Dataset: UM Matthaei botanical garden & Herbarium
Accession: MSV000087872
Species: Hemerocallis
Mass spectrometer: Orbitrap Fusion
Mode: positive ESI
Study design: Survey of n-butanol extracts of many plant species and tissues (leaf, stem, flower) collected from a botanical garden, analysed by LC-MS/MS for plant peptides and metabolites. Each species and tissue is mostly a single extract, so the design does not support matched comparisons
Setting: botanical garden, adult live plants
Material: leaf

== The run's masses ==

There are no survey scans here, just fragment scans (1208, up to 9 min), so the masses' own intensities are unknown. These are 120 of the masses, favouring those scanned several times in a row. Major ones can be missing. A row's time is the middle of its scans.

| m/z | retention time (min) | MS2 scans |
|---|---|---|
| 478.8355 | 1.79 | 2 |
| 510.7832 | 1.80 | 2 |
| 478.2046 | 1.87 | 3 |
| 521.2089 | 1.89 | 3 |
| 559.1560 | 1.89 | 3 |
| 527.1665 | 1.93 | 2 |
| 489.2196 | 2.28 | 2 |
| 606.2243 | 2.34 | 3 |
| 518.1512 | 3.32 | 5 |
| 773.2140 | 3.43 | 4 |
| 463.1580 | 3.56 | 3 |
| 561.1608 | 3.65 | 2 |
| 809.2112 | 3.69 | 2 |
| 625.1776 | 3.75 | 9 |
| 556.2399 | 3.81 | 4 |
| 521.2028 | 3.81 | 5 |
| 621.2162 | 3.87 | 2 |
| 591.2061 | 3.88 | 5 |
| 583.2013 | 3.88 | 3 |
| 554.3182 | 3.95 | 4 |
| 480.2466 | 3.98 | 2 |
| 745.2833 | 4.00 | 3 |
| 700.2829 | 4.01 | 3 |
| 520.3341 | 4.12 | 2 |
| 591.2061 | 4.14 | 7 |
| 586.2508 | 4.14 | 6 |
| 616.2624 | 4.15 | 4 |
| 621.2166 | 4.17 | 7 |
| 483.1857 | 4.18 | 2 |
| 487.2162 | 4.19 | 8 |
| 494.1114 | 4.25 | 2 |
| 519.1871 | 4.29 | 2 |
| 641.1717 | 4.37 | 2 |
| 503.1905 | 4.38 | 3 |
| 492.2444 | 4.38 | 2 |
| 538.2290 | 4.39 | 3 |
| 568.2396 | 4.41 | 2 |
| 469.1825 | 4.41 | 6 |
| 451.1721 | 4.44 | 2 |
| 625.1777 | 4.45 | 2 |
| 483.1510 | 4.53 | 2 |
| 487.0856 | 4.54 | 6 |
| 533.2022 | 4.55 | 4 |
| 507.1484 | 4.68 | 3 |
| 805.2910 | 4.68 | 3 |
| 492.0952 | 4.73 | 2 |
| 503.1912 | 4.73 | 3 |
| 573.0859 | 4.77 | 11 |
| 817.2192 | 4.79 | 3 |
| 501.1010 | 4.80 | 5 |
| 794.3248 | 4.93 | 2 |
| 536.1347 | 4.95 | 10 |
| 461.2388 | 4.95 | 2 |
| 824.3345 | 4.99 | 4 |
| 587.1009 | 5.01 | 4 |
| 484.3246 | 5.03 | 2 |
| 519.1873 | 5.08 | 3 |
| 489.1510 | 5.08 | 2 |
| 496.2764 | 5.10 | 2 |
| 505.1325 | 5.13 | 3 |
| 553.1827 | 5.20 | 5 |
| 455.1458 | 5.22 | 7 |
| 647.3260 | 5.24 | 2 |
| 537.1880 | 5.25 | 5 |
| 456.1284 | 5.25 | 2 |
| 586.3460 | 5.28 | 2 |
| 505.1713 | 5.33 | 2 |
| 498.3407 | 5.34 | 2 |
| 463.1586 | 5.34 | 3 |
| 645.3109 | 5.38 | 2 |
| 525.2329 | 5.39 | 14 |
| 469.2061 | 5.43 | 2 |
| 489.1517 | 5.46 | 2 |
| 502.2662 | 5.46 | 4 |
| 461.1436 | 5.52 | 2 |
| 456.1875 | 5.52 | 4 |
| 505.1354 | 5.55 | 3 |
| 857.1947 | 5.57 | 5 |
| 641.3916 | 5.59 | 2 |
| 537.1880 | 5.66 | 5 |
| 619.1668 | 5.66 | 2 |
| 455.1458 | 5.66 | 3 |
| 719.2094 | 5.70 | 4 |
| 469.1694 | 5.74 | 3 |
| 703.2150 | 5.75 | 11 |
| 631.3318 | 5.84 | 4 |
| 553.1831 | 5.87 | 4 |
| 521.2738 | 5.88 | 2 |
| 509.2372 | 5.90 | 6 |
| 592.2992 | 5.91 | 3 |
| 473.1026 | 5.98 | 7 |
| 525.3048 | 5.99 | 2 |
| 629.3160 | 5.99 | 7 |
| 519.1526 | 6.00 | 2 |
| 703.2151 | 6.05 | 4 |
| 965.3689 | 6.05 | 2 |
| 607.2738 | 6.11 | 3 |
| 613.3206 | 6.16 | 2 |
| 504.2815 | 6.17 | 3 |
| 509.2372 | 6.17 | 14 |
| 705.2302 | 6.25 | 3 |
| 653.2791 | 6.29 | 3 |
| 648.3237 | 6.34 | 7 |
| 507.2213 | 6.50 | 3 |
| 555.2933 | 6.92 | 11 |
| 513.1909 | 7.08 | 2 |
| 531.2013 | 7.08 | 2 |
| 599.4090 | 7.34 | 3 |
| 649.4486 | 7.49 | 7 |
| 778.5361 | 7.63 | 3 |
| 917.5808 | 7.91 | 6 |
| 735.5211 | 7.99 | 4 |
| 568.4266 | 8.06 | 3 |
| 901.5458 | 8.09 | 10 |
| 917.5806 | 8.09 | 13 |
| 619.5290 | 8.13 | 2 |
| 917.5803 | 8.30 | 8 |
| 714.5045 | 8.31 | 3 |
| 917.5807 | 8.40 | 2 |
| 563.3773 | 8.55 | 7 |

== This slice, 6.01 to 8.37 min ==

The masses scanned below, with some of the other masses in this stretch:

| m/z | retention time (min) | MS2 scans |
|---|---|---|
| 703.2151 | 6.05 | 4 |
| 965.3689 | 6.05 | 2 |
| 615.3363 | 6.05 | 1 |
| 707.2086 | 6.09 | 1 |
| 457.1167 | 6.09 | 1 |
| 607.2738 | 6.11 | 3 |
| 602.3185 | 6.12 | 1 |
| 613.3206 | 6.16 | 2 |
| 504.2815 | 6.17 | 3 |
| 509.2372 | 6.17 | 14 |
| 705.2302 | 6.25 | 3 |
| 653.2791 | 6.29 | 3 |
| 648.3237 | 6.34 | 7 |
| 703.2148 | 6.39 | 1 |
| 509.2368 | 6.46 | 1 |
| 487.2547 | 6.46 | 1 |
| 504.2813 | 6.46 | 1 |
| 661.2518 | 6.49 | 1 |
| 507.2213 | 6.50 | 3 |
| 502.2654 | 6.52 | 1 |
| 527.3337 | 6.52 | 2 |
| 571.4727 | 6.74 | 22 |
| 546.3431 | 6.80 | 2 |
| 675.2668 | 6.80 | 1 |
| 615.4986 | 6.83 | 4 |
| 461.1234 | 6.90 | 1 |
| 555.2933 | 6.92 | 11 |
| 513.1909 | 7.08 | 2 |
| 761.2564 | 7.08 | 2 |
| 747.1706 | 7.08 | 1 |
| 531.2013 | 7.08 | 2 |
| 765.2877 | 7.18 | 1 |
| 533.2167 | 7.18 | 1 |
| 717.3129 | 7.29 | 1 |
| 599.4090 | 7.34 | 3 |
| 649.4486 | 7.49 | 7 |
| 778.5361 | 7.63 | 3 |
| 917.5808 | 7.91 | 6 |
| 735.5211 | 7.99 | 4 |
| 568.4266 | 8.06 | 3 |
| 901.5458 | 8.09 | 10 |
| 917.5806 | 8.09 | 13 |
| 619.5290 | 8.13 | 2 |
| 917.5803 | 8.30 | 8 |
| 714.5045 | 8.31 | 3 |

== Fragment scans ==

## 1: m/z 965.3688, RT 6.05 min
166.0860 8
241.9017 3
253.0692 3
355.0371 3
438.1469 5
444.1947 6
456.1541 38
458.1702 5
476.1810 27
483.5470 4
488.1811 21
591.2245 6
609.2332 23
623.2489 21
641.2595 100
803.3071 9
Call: C46H61O22+; most likely C23H30O11 as [2M+H]+. No structure assigned. This ion alone may not settle the call.
Annotated peaks: 476.1810 C28H28O7+•; 488.1811 C29H28O7+•; 591.2245 C33H35O10+; 609.2332 C33H37O11+; 623.2489 C34H39O11+; 641.2595 C34H41O12+

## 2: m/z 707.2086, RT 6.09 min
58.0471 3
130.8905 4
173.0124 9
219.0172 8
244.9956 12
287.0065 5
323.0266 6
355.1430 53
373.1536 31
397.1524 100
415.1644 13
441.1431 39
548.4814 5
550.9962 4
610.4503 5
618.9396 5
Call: Tentative formulas, best first: C35H35N2O14+, score 0.11.

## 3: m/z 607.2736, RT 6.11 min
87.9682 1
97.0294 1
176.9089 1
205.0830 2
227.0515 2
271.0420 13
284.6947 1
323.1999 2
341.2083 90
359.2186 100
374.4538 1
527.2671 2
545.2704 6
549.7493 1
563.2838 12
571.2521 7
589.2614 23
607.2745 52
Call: C29H44NaO12+; most likely C29H44O12 as [M+Na]+. No structure assigned.
Annotated peaks: 271.0420 C9H12NaO8+; 341.2083 C20H30NaO3+; 359.2186 C20H32NaO4+; 545.2704 C28H42NaO9+ loss of CH2O3; 563.2838 C28H44NaO10+ loss of CO2; 589.2614 C29H42NaO11+ loss of H2O; 607.2745 precursor

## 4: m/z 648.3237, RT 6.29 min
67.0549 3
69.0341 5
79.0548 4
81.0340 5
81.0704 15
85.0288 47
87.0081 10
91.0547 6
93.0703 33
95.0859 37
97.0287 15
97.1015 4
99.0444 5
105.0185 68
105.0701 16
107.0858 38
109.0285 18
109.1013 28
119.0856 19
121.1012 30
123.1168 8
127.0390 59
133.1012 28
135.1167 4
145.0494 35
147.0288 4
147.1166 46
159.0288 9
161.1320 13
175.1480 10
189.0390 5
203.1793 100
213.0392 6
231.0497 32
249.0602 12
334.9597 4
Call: C30H50NO14+; most likely C30H46O14 as [M+NH4]+. No structure assigned.
Annotated peaks: 69.0341 C4H5O+; 79.0548 C6H7+; 81.0340 C5H5O+; 81.0704 C6H9+; 85.0288 C4H5O2+; 87.0081 C3H3O3+; 91.0547 C7H7+; 93.0703 C7H9+; 95.0859 C7H11+; 97.0287 C5H5O2+; 97.1015 C7H13+; 99.0444 C5H7O2+; 105.0185 C3H5O4+; 105.0701 C8H9+; 107.0858 C8H11+; 109.0285 C6H5O2+; 109.1013 C8H13+; 119.0856 C9H11+; 121.1012 C9H13+; 123.1168 C9H15+; 127.0390 C6H7O3+; 133.1012 C10H13+; 135.1167 C10H15+; 145.0494 C6H9O4+; 147.0288 C5H7O5+; 147.1166 C11H15+; 159.0288 C6H7O5+; 161.1320 C12H17+; 175.1480 C13H19+; 189.0390 C7H9O6+; 203.1793 C15H23+; 213.0392 C9H9O6+; 231.0497 C9H11O7+; 249.0602 C9H13O8+

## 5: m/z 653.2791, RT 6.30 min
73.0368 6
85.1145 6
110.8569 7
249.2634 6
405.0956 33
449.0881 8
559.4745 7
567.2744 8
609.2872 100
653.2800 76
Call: Elutes with scan 4, and together they fit one molecule, C30H46O14, as [M+NH4]+ there and [M+Na]+ here. That would make the ion C30H46NaO14+.
Annotated peaks: 609.2872 C29H46NaO12+ loss of CO2; 653.2800 precursor

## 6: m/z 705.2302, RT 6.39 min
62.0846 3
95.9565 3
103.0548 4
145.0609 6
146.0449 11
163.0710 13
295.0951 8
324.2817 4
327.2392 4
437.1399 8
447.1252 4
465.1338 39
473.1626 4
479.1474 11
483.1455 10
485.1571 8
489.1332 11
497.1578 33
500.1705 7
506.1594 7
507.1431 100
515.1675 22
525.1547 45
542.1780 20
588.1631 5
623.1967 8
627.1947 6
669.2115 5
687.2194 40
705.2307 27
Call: Mass differences fit H2O to 687.2194. Tentative formulas, best first: C36H37N2O13+, score 0.68. The first would be C36H36N2O13 as [M+H]+. If C36H37N2O13+: assigned ions: 687.2194 C36H35N2O12+, 669.2115 C36H33N2O11+, 525.1547 C31H25O8+, 515.1675 C25H27N2O10+, 507.1431 C31H23O7+, 506.1594 C31H24NO6+, 500.1705 C29H26NO7+, 489.1332 C19H25N2O13+, 485.1571 C24H25N2O9+, 483.1455 C29H23O7+, 163.0710 C5H11N2O4+, 146.0449 C5H8NO4+, 145.0609 C5H9N2O3+.

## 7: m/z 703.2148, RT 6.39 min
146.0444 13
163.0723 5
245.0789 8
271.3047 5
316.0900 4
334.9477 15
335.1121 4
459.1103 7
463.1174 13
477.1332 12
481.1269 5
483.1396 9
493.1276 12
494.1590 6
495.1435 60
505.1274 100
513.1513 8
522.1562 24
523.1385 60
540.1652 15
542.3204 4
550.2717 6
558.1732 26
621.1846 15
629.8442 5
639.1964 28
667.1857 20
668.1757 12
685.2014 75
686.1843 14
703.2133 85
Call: Mass differences fit H2O to 685.2014, H2O + NH3 to 668.1757, CH2O2 + H2O to 639.1964.

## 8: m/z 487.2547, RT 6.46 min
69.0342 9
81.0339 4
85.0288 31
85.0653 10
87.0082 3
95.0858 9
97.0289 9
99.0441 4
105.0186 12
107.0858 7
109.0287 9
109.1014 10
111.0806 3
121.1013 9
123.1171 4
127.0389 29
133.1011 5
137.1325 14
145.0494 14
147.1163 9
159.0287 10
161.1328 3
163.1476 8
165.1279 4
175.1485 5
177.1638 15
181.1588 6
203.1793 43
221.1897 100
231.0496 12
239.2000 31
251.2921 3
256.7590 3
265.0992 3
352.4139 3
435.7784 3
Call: C24H39O10+; most likely C24H38O10 as [M+H]+. No structure assigned.
Annotated peaks: 69.0342 C4H5O+; 85.0288 C4H5O2+; 85.0653 C5H9O+; 95.0858 C7H11+; 97.0289 C5H5O2+; 99.0441 C5H7O2+; 105.0186 C3H5O4+; 107.0858 C8H11+; 109.0287 C6H5O2+; 109.1014 C8H13+; 121.1013 C9H13+; 123.1171 C9H15+; 127.0389 C6H7O3+; 133.1011 C10H13+; 137.1325 C10H17+; 145.0494 C6H9O4+; 147.1163 C11H15+; 159.0287 C6H7O5+; 163.1476 C12H19+; 175.1485 C13H19+; 177.1638 C13H21+; 181.1588 C12H21O+; 203.1793 C15H23+; 221.1897 C15H25O+; 231.0496 C9H11O7+; 239.2000 C15H27O2+

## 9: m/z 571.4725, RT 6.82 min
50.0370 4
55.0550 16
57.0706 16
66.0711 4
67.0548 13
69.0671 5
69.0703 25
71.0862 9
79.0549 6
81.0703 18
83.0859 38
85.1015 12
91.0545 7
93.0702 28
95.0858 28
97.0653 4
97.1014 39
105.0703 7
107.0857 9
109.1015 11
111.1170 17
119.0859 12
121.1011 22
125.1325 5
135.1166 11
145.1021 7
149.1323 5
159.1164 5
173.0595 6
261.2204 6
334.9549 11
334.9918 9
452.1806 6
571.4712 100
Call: Best ion formula, uncertain: C37H63O4+.
Annotated peaks: 55.0550 C4H7+; 57.0706 C4H9+; 67.0548 C5H7+; 69.0703 C5H9+; 71.0862 C5H11+; 79.0549 C6H7+; 81.0703 C6H9+; 83.0859 C6H11+; 85.1015 C6H13+; 91.0545 C7H7+; 93.0702 C7H9+; 95.0858 C7H11+; 97.0653 C6H9O+; 97.1014 C7H13+; 105.0703 C8H9+; 107.0857 C8H11+; 109.1015 C8H13+; 111.1170 C8H15+; 119.0859 C9H11+; 121.1011 C9H13+; 125.1325 C9H17+; 135.1166 C10H15+; 145.1021 C11H13+; 149.1323 C11H17+; 159.1164 C12H15+; 173.0595 C11H9O2+; 261.2204 C18H29O+; 571.4712 precursor

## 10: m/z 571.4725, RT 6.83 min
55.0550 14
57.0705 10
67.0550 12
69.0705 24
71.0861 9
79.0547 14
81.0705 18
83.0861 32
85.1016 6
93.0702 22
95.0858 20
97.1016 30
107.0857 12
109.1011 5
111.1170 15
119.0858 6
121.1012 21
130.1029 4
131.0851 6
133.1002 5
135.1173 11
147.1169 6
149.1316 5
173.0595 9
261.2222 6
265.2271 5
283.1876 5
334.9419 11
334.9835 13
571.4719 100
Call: Best ion formula, uncertain: C37H63O4+.
Annotated peaks: 55.0550 C4H7+; 57.0705 C4H9+; 67.0550 C5H7+; 69.0705 C5H9+; 71.0861 C5H11+; 79.0547 C6H7+; 81.0705 C6H9+; 83.0861 C6H11+; 85.1016 C6H13+; 93.0702 C7H9+; 95.0858 C7H11+; 97.1016 C7H13+; 107.0857 C8H11+; 109.1011 C8H13+; 111.1170 C8H15+; 119.0858 C9H11+; 121.1012 C9H13+; 131.0851 C10H11+; 135.1173 C10H15+; 147.1169 C11H15+; 173.0595 C11H9O2+; 261.2222 C18H29O+; 571.4719 precursor

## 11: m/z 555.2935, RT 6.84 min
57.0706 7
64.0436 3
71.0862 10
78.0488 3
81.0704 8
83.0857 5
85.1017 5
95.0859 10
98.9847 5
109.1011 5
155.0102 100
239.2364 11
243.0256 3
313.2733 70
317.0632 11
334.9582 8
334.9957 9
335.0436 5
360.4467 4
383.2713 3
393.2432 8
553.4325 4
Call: Probably LPI 16:0, C25H49O12P, as [M+H-H2O]+.
Annotated peaks: 57.0706 C4H9+; 71.0862 C5H11+; 81.0704 C6H9+; 83.0857 C6H11+; 85.1017 C6H13+; 95.0859 C7H11+; 98.9847 H4O4P+; 109.1011 C8H13+; 155.0102 C3H8O5P+; 239.2364 C16H31O+; 313.2733 C19H37O3+; 317.0632 C9H18O10P+

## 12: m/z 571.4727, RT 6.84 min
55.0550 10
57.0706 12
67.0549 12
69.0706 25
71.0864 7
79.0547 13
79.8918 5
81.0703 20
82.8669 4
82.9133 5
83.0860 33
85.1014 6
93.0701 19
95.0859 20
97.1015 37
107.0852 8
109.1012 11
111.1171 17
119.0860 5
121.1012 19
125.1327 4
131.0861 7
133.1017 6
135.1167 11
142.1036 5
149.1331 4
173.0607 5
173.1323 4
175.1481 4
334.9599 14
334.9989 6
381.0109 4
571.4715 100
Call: Best ion formula, uncertain: C37H63O4+.
Annotated peaks: 55.0550 C4H7+; 57.0706 C4H9+; 67.0549 C5H7+; 69.0706 C5H9+; 71.0864 C5H11+; 79.0547 C6H7+; 81.0703 C6H9+; 83.0860 C6H11+; 85.1014 C6H13+; 93.0701 C7H9+; 95.0859 C7H11+; 97.1015 C7H13+; 107.0852 C8H11+; 109.1012 C8H13+; 111.1171 C8H15+; 119.0860 C9H11+; 121.1012 C9H13+; 125.1327 C9H17+; 131.0861 C10H11+; 133.1017 C10H13+; 135.1167 C10H15+; 149.1331 C11H17+; 173.0607 C11H9O2+; 173.1323 C13H17+; 175.1481 C13H19+; 571.4715 precursor

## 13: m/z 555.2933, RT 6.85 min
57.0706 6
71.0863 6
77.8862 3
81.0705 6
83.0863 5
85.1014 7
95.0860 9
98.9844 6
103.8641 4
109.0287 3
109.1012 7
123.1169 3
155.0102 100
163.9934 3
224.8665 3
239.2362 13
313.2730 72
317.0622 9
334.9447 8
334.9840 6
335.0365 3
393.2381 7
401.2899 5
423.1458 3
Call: Probably LPI 16:0, C25H49O12P, as [M+H-H2O]+.
Annotated peaks: 57.0706 C4H9+; 71.0863 C5H11+; 81.0705 C6H9+; 83.0863 C6H11+; 85.1014 C6H13+; 95.0860 C7H11+; 98.9844 H4O4P+; 109.1012 C8H13+; 155.0102 C3H8O5P+; 239.2362 C16H31O+; 313.2730 C19H37O3+; 317.0622 C9H18O10P+; 401.2899 C22H41O6+

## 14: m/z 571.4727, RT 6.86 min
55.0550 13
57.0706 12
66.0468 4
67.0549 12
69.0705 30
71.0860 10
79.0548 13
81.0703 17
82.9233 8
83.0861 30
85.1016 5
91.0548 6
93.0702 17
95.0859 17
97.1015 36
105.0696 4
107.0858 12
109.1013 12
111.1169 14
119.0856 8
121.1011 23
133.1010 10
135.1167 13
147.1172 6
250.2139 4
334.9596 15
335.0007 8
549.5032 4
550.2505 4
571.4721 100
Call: Best ion formula, uncertain: C37H63O4+.
Annotated peaks: 55.0550 C4H7+; 57.0706 C4H9+; 67.0549 C5H7+; 69.0705 C5H9+; 71.0860 C5H11+; 79.0548 C6H7+; 81.0703 C6H9+; 83.0861 C6H11+; 85.1016 C6H13+; 91.0548 C7H7+; 93.0702 C7H9+; 95.0859 C7H11+; 97.1015 C7H13+; 105.0696 C8H9+; 107.0858 C8H11+; 109.1013 C8H13+; 111.1169 C8H15+; 119.0856 C9H11+; 121.1011 C9H13+; 133.1010 C10H13+; 135.1167 C10H15+; 147.1172 C11H15+; 571.4721 precursor

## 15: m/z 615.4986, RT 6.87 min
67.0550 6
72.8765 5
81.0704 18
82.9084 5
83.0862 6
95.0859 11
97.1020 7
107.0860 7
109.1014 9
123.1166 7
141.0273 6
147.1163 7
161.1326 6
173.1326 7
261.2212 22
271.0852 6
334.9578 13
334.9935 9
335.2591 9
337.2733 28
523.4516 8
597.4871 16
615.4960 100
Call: Best ion formula, uncertain: C39H67O5+.
Annotated peaks: 67.0550 C5H7+; 81.0704 C6H9+; 83.0862 C6H11+; 95.0859 C7H11+; 97.1020 C7H13+; 107.0860 C8H11+; 109.1014 C8H13+; 123.1166 C9H15+; 147.1163 C11H15+; 161.1326 C12H17+; 173.1326 C13H17+; 261.2212 C18H29O+; 335.2591 C21H35O3+; 337.2733 C21H37O3+; 523.4516 C36H59O2+ loss of C3H8O3; 597.4871 C39H65O4+ loss of H2O; 615.4960 precursor

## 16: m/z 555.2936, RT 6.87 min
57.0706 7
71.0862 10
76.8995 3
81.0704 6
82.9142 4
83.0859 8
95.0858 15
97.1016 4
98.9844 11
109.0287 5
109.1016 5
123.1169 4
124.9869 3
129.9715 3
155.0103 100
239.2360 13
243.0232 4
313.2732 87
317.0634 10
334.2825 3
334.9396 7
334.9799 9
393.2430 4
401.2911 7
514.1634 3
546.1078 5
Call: Probably LPI 16:0, C25H49O12P, as [M+H-H2O]+.
Annotated peaks: 57.0706 C4H9+; 71.0862 C5H11+; 81.0704 C6H9+; 83.0859 C6H11+; 95.0858 C7H11+; 98.9844 H4O4P+; 109.0287 C6H5O2+; 109.1016 C8H13+; 155.0103 C3H8O5P+; 239.2360 C16H31O+; 313.2732 C19H37O3+; 317.0634 C9H18O10P+; 401.2911 C22H41O6+

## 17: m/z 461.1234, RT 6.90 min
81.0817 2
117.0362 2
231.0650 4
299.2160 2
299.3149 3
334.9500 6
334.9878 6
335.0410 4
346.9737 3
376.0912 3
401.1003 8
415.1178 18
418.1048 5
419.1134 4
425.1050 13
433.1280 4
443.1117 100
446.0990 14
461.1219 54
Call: C26H21O8+; most likely C26H20O8 as [M+H]+. No structure assigned.
Annotated peaks: 231.0650 C13H11O4+; 401.1003 C24H17O6+ loss of C2H4O2; 415.1178 C25H19O6+ loss of CH2O2; 443.1117 C26H19O7+ loss of H2O; 446.0990 C25H18O8+•; 461.1219 precursor

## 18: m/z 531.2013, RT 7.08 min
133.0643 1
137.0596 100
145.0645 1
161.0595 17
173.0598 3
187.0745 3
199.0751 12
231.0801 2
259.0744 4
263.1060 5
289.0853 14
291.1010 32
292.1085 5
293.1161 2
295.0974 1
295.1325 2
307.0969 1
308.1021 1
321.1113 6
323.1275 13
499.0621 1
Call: Best ion formula, uncertain: C29H32NaO8+. This ion alone may not settle the call.
Annotated peaks: 137.0596 C8H9O2+; 161.0595 C10H9O2+; 199.0751 C13H11O2+; 263.1060 C18H15O2+; 323.1275 C20H19O4+

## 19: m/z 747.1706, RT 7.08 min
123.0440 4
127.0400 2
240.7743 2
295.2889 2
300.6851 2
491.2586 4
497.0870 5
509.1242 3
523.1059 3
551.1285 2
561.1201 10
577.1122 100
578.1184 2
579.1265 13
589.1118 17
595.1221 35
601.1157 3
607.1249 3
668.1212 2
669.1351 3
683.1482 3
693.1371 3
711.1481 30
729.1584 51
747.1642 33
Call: Mass differences fit H2O to 729.1584, 2 H2O to 711.1481.

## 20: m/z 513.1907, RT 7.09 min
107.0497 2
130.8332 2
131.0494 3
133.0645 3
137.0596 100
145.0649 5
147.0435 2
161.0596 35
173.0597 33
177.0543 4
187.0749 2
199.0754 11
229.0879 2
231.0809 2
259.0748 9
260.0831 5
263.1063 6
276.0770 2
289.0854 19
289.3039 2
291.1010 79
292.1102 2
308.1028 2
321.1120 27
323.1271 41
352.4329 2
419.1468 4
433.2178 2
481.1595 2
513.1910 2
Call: Tentative formulas, best first: C31H29O7+, score 0.61; C23H33N2O9S+, score 0.08. If C31H29O7+: peaks explained: 323.1271 C20H19O4+, 321.1120 C20H17O4+, 291.1010 C19H15O3+, 289.0854 C19H13O3+, 263.1063 C18H15O2+, 259.0748 C18H11O2+, 199.0754 C13H11O2+, 173.0597 C11H9O2+, 161.0596 C10H9O2+, 145.0649 C10H9O+, 137.0596 C8H9O2+.

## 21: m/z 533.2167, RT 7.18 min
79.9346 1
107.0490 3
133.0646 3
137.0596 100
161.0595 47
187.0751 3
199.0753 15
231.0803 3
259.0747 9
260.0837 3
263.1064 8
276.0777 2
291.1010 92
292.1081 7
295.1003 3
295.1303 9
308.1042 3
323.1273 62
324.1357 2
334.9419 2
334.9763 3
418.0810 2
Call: Best ion formula, uncertain: C31H33O8+.
Annotated peaks: 137.0596 C8H9O2+; 161.0595 C10H9O2+; 199.0753 C13H11O2+; 259.0747 C18H11O2+; 263.1064 C18H15O2+; 291.1010 C19H15O3+; 323.1273 C20H19O4+

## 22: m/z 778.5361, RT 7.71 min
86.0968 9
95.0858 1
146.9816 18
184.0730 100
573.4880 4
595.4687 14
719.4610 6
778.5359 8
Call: Ion formula C42H78NNaO8P+; adduct and structure open. Likely class: Glycerophospholipids.
Annotated peaks: 86.0968 C5H12N+; 146.9816 C2H5NaO4P+; 719.4610 C39H69NaO8P+ loss of C3H9N; 778.5359 precursor

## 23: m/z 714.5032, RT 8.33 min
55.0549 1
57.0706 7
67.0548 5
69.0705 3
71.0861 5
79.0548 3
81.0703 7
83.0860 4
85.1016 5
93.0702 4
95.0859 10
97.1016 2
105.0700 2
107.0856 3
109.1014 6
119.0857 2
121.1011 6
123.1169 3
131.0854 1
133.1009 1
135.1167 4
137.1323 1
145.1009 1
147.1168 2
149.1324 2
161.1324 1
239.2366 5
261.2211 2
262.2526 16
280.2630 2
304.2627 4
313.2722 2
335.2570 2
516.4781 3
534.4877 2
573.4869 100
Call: C39H73NO8P+; most likely C39H72NO8P as [M+H]+. No structure assigned. Likely class: Glycerophospholipids.
Annotated peaks: 57.0706 C4H9+; 67.0548 C5H7+; 71.0861 C5H11+; 81.0703 C6H9+; 83.0860 C6H11+; 85.1016 C6H13+; 93.0702 C7H9+; 95.0859 C7H11+; 109.1014 C8H13+; 121.1011 C9H13+; 135.1167 C10H15+; 239.2366 C16H31O+; 262.2526 C18H32N+; 573.4869 C37H65O4+

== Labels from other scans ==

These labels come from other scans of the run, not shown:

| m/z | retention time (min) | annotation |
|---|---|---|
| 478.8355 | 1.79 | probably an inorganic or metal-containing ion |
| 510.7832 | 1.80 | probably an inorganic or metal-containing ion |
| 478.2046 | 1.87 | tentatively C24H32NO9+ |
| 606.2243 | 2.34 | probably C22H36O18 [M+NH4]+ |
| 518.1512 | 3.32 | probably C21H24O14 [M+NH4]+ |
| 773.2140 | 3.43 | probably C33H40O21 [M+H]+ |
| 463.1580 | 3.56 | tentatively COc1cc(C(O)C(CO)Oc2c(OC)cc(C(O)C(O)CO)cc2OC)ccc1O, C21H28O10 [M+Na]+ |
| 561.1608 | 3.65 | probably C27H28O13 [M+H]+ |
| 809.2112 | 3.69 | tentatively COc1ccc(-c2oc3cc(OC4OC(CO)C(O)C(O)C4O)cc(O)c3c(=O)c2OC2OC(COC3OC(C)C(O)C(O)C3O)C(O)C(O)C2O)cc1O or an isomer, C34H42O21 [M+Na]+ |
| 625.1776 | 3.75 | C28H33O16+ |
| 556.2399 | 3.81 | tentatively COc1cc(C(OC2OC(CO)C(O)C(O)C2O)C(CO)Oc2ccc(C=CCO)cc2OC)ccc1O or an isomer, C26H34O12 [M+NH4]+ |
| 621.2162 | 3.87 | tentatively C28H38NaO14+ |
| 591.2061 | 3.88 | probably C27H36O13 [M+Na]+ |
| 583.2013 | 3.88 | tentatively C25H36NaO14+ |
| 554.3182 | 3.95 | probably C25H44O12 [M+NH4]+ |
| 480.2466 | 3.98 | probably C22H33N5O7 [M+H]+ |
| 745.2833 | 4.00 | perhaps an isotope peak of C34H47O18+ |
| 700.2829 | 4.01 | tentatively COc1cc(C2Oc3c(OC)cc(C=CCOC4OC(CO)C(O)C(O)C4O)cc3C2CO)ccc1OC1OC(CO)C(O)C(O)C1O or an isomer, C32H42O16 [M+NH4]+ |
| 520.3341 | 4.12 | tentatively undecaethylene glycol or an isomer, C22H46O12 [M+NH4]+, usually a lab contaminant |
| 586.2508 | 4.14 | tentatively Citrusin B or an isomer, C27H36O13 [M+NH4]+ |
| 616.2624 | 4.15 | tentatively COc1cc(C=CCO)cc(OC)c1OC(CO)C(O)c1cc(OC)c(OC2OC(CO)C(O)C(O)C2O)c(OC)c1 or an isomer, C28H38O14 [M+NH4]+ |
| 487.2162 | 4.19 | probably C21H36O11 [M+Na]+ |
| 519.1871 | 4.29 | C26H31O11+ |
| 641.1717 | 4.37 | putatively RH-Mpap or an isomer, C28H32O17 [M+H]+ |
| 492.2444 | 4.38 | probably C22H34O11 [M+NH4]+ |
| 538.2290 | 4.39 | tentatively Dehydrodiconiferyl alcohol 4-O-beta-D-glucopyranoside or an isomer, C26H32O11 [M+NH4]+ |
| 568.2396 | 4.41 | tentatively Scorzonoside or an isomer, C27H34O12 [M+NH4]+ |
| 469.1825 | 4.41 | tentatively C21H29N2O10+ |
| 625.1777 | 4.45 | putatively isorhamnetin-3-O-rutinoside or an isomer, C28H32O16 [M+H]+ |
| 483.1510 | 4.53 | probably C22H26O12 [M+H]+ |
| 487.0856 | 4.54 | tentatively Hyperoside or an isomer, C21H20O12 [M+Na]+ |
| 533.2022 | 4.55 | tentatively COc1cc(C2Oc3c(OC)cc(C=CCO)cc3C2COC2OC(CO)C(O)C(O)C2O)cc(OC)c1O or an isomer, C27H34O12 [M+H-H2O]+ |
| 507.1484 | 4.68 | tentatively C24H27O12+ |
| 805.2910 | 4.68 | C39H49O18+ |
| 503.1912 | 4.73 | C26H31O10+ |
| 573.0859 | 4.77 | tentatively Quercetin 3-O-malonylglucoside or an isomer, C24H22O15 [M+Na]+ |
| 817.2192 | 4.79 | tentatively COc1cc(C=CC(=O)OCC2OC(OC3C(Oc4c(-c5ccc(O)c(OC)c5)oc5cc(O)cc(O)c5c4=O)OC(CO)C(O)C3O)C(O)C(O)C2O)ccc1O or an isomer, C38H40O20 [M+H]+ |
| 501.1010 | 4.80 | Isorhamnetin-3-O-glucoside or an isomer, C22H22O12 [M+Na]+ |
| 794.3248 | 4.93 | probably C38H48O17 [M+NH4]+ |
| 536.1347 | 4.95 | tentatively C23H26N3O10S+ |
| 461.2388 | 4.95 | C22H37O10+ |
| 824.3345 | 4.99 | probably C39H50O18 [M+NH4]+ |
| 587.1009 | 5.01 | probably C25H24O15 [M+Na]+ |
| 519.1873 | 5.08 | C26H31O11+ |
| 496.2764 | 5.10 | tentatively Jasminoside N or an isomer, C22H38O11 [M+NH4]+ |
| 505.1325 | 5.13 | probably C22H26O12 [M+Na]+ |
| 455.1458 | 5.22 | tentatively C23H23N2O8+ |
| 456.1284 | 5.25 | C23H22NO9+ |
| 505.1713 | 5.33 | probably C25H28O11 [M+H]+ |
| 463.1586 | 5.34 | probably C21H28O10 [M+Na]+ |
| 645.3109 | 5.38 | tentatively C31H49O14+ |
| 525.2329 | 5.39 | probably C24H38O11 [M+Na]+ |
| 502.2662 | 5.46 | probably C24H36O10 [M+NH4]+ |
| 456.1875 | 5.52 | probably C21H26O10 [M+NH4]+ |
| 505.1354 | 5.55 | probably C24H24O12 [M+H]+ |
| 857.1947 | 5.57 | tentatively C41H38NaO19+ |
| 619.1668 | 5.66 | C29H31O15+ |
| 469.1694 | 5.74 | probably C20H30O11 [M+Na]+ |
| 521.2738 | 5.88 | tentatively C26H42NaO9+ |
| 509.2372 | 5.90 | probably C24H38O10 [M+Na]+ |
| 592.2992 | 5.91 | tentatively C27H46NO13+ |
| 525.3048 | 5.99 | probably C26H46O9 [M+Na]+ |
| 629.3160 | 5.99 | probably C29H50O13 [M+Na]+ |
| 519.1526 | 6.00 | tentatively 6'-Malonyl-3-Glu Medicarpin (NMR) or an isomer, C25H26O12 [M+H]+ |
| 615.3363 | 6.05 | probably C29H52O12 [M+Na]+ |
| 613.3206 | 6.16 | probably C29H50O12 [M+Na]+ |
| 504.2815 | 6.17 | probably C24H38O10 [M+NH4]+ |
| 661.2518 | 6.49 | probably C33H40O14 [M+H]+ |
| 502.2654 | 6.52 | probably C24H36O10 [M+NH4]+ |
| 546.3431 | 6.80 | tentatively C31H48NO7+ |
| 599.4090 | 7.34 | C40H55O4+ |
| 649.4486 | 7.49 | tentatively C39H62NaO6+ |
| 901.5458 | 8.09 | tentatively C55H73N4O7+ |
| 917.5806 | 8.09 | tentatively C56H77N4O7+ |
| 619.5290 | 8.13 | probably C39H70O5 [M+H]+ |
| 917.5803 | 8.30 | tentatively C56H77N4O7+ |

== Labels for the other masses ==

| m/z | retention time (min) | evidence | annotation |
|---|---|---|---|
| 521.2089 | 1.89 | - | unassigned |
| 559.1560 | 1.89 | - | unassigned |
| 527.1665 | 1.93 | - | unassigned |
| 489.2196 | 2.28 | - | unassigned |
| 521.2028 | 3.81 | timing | probably [M+H-H2O]+ of the molecule that gives 556.2399 (C26H34O12) |
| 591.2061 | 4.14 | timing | probably [M+Na]+ of the molecule that gives 586.2508 (tentatively Citrusin B or an isomer) |
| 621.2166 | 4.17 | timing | probably [M+Na]+ of the molecule that gives 616.2624 (C28H38O14) |
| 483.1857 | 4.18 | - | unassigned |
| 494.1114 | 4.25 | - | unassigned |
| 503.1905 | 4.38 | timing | probably [M+H-H2O]+ of the molecule that gives 538.2290 (C26H32O11) |
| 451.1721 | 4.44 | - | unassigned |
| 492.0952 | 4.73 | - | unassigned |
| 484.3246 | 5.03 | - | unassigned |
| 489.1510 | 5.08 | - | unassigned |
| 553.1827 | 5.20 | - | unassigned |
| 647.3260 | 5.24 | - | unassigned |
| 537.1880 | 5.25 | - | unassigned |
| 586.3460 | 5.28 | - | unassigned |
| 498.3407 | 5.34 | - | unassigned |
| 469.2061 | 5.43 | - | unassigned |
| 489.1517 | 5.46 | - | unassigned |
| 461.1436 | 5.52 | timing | probably [M+Na]+ of the molecule that gives 456.1875 (C21H26O10) |
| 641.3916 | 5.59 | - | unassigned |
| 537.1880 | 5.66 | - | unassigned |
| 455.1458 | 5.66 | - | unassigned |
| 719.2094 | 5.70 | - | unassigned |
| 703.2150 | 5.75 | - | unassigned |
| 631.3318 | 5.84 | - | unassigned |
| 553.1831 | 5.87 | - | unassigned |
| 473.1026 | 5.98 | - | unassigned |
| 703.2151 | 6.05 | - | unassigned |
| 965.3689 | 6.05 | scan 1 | probably C23H30O11 [2M+H]+ |
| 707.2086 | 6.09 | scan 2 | unassigned |
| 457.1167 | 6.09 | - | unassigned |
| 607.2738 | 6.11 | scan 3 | probably C29H44O12 [M+Na]+ |
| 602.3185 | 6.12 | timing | probably [M+NH4]+ of the molecule that gives 607.2738 (C29H44O12) |
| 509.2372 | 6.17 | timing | probably [M+Na]+ of the molecule that gives 504.2815 (C24H38O10) |
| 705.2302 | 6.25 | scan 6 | unassigned |
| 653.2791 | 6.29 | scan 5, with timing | probably [M+Na]+ of the molecule that gives 648.3237 (C30H46O14) |
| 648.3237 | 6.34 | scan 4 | probably C30H46O14 [M+NH4]+ |
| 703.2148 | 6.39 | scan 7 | unassigned |
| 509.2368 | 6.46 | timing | probably [M+Na]+ of the molecule that gives 487.2547 (C24H38O10) |
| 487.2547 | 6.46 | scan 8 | probably C24H38O10 [M+H]+ |
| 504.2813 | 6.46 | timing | probably [M+NH4]+ of the molecule that gives 487.2547 (C24H38O10) |
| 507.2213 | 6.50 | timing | probably [M+Na]+ of the molecule that gives 502.2654 (C24H36O10) |
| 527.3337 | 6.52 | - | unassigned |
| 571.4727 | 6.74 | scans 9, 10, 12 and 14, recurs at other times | tentatively C37H63O4+ (perhaps background, or a peak's tail) |
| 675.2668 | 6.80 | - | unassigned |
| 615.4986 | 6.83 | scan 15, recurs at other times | tentatively C39H67O5+ (perhaps background, or a peak's tail) |
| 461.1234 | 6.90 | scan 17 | probably C26H20O8 [M+H]+ |
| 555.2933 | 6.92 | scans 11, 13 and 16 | likely LPI 16:0, C25H49O12P [M+H-H2O]+ |
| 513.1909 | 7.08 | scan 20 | unassigned |
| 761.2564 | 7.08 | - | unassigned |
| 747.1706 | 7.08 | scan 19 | unassigned |
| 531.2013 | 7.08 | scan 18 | tentatively C29H32NaO8+ |
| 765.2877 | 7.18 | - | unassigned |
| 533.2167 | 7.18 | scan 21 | tentatively C31H33O8+ |
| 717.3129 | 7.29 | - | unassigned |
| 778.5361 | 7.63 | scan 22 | C42H78NNaO8P+ |
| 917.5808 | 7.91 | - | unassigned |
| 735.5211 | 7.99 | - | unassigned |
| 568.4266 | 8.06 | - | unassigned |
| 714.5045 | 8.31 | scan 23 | probably C39H72NO8P [M+H]+ |
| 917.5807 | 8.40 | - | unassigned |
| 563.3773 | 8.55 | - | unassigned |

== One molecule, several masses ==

- At 3.81 min, 2 masses probably come from one molecule, tentatively COc1cc(C(OC2OC(CO)C(O)C(O)C2O)C(CO)Oc2ccc(C=CCO)cc2OC)ccc1O or an isomer (C26H34O12): 556.2399 [M+NH4]+ and 521.2028 [M+H-H2O]+.
- At 4.14 min, 2 masses probably come from one molecule, tentatively Citrusin B or an isomer (C27H36O13): 586.2508 [M+NH4]+ and 591.2061 [M+Na]+.
- At 4.15 min, 2 masses probably come from one molecule, tentatively COc1cc(C=CCO)cc(OC)c1OC(CO)C(O)c1cc(OC)c(OC2OC(CO)C(O)C(O)C2O)c(OC)c1 or an isomer (C28H38O14): 616.2624 [M+NH4]+ and 621.2166 [M+Na]+.
- At 4.39 min, 2 masses probably come from one molecule, tentatively Dehydrodiconiferyl alcohol 4-O-beta-D-glucopyranoside or an isomer (C26H32O11): 538.2290 [M+NH4]+ and 503.1905 [M+H-H2O]+.
- At 5.52 min, 2 masses probably come from one molecule, C21H26O10: 456.1875 [M+NH4]+ and 461.1436 [M+Na]+.
- At 6.11 min, 2 masses probably come from one molecule, C29H44O12: 607.2738 [M+Na]+ and 602.3185 [M+NH4]+.
- At 6.17 min, 2 masses probably come from one molecule, C24H38O10: 504.2815 [M+NH4]+ and 509.2372 [M+Na]+.
- At 6.34 min, 2 masses probably come from one molecule, C30H46O14: 648.3237 [M+NH4]+ and 653.2791 [M+Na]+.
- At 6.46 min, 3 masses probably come from one molecule, C24H38O10: 487.2547 [M+H]+, 509.2368 [M+Na]+ and 504.2813 [M+NH4]+.
- At 6.52 min, 2 masses probably come from one molecule, C24H36O10: 502.2654 [M+NH4]+ and 507.2213 [M+Na]+.